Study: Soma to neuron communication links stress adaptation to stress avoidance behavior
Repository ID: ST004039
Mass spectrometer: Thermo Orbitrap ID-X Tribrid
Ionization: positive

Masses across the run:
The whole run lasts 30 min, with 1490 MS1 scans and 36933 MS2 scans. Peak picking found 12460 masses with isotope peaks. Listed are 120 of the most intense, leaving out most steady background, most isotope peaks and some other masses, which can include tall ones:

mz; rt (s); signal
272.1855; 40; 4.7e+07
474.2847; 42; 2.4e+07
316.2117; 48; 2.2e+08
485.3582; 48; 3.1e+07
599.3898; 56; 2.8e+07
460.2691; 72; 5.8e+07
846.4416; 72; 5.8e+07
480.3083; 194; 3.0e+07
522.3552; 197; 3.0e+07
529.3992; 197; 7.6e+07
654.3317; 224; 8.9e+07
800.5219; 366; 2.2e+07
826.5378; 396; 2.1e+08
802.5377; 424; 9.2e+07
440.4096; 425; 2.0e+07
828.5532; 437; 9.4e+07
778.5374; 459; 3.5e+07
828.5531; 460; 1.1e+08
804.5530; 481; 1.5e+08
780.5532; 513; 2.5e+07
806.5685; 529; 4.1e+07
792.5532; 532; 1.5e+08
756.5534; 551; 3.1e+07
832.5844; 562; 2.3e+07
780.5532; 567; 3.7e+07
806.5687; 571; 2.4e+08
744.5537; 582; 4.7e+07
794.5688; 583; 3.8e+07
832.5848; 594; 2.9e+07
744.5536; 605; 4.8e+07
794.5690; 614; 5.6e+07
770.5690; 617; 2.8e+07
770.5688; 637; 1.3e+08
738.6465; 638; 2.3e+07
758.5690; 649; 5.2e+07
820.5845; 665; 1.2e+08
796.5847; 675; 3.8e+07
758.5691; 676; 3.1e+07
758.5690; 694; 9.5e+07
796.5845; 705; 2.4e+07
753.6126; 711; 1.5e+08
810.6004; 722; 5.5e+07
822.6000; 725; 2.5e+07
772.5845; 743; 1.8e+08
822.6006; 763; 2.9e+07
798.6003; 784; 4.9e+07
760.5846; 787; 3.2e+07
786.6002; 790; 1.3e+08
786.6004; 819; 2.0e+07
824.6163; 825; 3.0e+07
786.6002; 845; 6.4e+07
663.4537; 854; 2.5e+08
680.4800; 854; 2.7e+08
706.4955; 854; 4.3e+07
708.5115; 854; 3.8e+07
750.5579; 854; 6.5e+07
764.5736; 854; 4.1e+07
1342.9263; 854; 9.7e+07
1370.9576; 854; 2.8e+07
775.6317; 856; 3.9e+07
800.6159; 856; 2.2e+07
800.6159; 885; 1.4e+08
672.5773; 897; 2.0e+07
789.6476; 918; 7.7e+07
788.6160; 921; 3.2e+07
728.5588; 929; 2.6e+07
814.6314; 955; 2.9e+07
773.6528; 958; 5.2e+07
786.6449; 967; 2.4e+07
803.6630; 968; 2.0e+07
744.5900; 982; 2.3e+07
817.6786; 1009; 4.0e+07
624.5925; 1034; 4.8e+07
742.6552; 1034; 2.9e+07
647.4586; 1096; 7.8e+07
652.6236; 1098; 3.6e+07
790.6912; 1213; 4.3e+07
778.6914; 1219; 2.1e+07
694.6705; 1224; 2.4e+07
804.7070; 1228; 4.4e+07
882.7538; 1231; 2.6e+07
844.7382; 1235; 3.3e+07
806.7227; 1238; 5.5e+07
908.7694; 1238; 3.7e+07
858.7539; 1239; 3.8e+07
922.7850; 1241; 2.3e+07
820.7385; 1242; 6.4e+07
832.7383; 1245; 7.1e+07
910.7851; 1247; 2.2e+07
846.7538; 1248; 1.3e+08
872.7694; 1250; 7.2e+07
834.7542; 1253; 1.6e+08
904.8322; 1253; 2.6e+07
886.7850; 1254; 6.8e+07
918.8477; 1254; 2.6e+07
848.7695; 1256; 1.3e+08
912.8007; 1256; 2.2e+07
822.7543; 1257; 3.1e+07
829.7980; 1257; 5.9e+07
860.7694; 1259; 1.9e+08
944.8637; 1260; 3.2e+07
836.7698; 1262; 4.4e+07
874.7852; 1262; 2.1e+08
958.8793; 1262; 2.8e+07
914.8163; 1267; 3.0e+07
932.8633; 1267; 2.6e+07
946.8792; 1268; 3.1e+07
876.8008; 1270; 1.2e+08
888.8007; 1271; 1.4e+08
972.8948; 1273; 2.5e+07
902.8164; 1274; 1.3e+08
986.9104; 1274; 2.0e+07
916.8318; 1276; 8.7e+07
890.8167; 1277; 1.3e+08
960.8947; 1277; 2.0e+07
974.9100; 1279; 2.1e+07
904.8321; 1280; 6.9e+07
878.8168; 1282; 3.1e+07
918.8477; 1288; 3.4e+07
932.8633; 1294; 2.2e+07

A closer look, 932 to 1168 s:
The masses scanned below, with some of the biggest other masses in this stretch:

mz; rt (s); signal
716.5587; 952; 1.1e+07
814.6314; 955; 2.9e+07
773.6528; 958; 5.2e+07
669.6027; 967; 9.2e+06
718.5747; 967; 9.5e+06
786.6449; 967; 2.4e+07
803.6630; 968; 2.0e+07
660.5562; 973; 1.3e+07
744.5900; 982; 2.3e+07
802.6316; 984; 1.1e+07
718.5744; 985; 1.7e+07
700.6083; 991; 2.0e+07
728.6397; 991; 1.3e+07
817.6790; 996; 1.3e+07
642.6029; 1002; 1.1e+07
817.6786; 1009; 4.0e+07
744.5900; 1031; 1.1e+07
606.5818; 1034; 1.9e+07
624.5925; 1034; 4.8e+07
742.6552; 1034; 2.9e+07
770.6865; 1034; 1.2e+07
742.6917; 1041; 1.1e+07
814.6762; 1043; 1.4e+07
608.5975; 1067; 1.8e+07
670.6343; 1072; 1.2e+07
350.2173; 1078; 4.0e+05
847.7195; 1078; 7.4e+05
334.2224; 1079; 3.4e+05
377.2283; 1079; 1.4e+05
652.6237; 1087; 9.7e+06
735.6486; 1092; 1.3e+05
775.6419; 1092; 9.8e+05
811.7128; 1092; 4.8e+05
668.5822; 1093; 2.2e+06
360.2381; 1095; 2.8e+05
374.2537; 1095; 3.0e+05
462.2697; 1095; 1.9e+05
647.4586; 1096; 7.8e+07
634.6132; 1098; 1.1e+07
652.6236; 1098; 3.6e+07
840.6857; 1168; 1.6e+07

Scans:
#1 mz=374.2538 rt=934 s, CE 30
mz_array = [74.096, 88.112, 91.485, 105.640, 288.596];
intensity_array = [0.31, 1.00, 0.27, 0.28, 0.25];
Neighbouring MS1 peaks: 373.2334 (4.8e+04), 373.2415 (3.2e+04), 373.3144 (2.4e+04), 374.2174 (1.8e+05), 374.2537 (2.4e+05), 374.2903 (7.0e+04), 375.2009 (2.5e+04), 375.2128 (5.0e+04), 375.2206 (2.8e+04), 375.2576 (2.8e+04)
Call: Best ion formula, uncertain: C19H36NO6+. Estimated probability 0.57. The spectrum may be mixed.
Fragment ions:
74.096: C4H12N+
88.112: C5H14N+

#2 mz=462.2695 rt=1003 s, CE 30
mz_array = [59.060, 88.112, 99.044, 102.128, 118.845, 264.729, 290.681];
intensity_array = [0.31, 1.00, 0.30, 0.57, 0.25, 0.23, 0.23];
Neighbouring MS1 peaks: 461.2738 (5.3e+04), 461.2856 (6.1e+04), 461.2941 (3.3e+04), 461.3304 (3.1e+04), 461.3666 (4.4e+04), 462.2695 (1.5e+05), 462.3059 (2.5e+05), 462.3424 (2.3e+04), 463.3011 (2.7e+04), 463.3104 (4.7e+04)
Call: Fragments with one fitting formula: 102.128 C6H16N+, 99.044 C5H7O2+, 88.112 C5H14N+, 59.060 C2H7N2+. The spectrum may be mixed.

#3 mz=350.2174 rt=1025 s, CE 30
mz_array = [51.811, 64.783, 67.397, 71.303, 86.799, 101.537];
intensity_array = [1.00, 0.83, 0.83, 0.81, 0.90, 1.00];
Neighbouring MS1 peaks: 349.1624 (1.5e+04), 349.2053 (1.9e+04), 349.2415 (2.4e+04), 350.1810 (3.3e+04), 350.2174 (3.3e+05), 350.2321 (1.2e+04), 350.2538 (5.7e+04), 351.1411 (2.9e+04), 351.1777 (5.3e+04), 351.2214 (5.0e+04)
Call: Best ion formula, uncertain: C16H32NO7+. Another ion of the same compound would help confirm this. Some main peaks are unassigned, so the spectrum may be mixed.

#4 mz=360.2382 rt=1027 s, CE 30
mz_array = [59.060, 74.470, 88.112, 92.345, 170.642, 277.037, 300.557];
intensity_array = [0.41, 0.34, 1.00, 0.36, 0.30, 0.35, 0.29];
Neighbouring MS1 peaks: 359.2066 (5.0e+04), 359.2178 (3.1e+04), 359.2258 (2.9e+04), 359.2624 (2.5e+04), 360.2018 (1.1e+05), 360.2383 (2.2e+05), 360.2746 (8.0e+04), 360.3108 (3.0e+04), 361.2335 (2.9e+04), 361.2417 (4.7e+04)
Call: Best ion formula, uncertain: C18H34NO6+. Another ion of the same compound would help confirm this. Some main peaks are unassigned, so the spectrum may be mixed. The spectrum may be mixed.

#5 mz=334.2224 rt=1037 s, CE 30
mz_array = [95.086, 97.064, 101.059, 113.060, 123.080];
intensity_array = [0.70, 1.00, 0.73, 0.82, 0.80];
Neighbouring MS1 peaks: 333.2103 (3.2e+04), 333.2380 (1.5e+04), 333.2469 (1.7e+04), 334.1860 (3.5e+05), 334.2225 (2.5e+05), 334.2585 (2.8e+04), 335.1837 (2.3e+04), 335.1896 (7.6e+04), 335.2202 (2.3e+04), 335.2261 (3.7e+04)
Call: The ion is C16H32NO6+. Estimated probability 0.98.
Fragment ions:
95.086: C7H11+
97.064: C6H9O+
101.059: C5H9O2+
113.060: C6H9O2+
123.080: C8H11O+

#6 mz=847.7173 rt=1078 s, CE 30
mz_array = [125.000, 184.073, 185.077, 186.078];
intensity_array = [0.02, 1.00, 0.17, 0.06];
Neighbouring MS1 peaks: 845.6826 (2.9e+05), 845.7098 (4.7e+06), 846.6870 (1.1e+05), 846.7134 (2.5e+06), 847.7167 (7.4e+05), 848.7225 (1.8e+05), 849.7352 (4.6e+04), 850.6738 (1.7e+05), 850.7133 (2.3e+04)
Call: Best ion formula, uncertain: C48H98N2O7P+. What was isolated is the M+2 isotope of that ion. Estimated probability 0.55.

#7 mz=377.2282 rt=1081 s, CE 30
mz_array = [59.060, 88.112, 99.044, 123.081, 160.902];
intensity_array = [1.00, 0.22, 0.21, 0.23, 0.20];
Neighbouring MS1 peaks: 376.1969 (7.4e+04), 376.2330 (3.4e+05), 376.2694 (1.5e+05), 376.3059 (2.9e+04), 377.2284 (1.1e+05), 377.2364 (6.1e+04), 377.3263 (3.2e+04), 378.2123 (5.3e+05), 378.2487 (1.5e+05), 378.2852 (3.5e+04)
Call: Formula candidates: C17H33N2O7+ 0.56. Under C17H33N2O7+: fragments: 123.081 C8H11O+, 99.044 C5H7O2+, 88.112 C5H14N+, 59.060 C2H7N2+. The spectrum may be mixed.

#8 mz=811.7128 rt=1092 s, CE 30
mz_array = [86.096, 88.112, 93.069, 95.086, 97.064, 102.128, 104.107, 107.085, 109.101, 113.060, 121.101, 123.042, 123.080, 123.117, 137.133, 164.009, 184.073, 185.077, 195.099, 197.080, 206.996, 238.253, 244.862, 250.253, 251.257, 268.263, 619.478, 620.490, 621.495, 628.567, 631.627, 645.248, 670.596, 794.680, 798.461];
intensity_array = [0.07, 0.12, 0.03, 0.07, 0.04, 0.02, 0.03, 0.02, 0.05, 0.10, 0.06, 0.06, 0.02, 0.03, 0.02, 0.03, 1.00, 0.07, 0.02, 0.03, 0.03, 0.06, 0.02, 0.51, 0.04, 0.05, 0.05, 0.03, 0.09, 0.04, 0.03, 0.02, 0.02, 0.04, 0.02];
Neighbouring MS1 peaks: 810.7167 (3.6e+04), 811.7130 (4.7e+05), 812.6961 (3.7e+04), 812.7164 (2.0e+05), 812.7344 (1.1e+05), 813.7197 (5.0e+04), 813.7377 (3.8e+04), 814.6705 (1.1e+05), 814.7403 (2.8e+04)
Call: Fragments with one fitting formula: 113.060 C6H9O2+, 95.086 C7H11+, 88.112 C5H14N+, 86.096 C5H12N+.

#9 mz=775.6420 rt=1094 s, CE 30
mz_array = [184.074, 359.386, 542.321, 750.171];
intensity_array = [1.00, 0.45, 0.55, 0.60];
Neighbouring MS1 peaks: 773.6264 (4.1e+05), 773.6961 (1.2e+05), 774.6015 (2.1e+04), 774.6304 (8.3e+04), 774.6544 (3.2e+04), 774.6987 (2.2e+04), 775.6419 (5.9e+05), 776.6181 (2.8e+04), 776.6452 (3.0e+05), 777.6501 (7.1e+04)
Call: Best ion formula, uncertain: C44H89NO7P+. What was isolated is the M+1 isotope of that ion.

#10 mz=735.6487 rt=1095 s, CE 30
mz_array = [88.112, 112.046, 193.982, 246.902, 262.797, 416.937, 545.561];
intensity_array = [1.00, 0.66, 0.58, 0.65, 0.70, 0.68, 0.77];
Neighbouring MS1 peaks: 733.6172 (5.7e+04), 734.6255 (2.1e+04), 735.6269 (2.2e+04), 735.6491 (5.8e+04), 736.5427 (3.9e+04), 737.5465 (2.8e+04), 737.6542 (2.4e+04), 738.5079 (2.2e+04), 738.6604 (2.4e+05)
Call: Best ion formula, uncertain: C46H87O6+. Another ion of the same compound would help confirm this. Some main peaks are unassigned, so the spectrum may be mixed.

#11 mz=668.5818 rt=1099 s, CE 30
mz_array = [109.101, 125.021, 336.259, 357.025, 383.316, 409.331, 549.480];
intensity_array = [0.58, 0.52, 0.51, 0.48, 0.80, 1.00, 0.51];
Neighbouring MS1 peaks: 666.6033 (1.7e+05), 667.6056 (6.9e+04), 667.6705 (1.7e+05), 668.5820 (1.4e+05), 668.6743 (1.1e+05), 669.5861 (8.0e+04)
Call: Best ion formula, uncertain: C40H78NO6+. A better scan would help confirm this.

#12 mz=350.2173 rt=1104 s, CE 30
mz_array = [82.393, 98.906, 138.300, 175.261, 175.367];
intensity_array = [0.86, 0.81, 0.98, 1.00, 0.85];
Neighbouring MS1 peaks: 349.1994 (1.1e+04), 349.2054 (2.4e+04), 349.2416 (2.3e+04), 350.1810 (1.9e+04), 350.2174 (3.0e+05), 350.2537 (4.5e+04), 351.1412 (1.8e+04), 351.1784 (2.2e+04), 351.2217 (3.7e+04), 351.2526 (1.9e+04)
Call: The ion is C16H32NO7+. A better scan would help confirm this. Some main peaks are unassigned, so the spectrum may be mixed.

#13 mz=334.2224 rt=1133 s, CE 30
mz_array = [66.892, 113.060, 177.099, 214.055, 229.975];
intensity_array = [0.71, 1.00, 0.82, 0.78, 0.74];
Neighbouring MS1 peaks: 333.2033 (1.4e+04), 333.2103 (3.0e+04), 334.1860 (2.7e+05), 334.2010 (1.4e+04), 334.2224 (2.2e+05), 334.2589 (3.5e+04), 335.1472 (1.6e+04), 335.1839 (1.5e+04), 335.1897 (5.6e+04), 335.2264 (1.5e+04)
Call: Best ion formula, uncertain: C16H32NO6+. A better scan would help confirm this. Some main peaks are unassigned, so the spectrum may be mixed. The spectrum may be mixed.

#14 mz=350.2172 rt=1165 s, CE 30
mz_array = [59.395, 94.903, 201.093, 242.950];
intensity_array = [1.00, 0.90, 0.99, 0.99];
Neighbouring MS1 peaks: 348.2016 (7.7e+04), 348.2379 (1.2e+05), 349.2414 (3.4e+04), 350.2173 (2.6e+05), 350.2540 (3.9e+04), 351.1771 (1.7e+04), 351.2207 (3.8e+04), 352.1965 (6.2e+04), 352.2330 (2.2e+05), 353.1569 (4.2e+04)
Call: Best ion formula, uncertain: C16H32NO7+. Another ion of the same compound would help confirm this. Some main peaks are unassigned, so the spectrum may be mixed.

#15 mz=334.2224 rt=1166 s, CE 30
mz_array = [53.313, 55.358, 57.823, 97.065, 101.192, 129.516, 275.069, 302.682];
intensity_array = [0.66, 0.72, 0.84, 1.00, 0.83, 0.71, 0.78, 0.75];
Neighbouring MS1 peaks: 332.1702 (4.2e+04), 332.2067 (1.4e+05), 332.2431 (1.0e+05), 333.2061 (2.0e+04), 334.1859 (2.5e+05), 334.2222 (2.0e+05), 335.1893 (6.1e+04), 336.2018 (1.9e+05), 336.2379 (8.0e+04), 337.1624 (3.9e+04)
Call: The ion is C16H32NO6+. A better scan would help confirm this. Some main peaks are unassigned, so the spectrum may be mixed. The spectrum may be mixed.

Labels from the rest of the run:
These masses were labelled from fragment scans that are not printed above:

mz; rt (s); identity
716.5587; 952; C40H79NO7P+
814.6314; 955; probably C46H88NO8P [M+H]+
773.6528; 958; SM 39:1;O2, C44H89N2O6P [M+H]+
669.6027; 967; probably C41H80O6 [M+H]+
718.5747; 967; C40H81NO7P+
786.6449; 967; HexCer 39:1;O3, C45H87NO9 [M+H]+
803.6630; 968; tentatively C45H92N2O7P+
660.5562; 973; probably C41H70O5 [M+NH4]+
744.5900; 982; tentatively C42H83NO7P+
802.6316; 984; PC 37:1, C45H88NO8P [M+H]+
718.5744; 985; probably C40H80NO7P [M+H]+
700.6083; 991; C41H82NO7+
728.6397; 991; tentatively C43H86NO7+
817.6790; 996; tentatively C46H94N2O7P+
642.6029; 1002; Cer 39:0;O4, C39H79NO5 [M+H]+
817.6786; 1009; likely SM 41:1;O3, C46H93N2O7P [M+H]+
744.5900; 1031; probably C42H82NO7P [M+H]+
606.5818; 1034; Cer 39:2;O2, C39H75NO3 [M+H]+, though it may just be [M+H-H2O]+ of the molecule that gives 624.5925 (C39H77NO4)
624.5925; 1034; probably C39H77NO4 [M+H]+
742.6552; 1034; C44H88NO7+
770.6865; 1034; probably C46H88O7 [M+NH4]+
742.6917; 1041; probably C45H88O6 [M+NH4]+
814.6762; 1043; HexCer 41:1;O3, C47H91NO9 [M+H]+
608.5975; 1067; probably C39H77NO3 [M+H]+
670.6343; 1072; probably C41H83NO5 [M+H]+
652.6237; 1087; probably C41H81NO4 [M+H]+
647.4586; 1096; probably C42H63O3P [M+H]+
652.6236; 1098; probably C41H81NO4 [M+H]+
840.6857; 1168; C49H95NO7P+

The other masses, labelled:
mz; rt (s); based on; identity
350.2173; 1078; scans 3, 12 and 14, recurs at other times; tentatively C16H32NO7+ (the spectrum may be mixed) (perhaps background, or a peak's tail)
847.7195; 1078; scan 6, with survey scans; probably an isotope peak of 845.7099
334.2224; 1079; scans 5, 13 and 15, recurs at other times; C16H32NO6+ (perhaps background, or a peak's tail)
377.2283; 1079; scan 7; unknown
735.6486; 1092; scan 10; tentatively C46H87O6+ (the spectrum may be mixed)
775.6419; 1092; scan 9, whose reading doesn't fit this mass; unknown
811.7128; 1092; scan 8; unknown
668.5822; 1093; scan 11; tentatively C40H78NO6+
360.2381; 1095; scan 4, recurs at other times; tentatively C18H34NO6+ (the spectrum may be mixed) (perhaps background, or a peak's tail)
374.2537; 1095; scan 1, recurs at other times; tentatively C19H36NO6+ (the spectrum may be mixed) (perhaps background, or a peak's tail)
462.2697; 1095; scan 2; unknown
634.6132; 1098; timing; probably [M+H-H2O]+ of the molecule that gives 652.6236 (C41H81NO4)

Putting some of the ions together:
- At 1098 s, 2 masses probably come from one molecule, C41H81NO4: 652.6236 [M+H]+ and 634.6132 [M+H-H2O]+.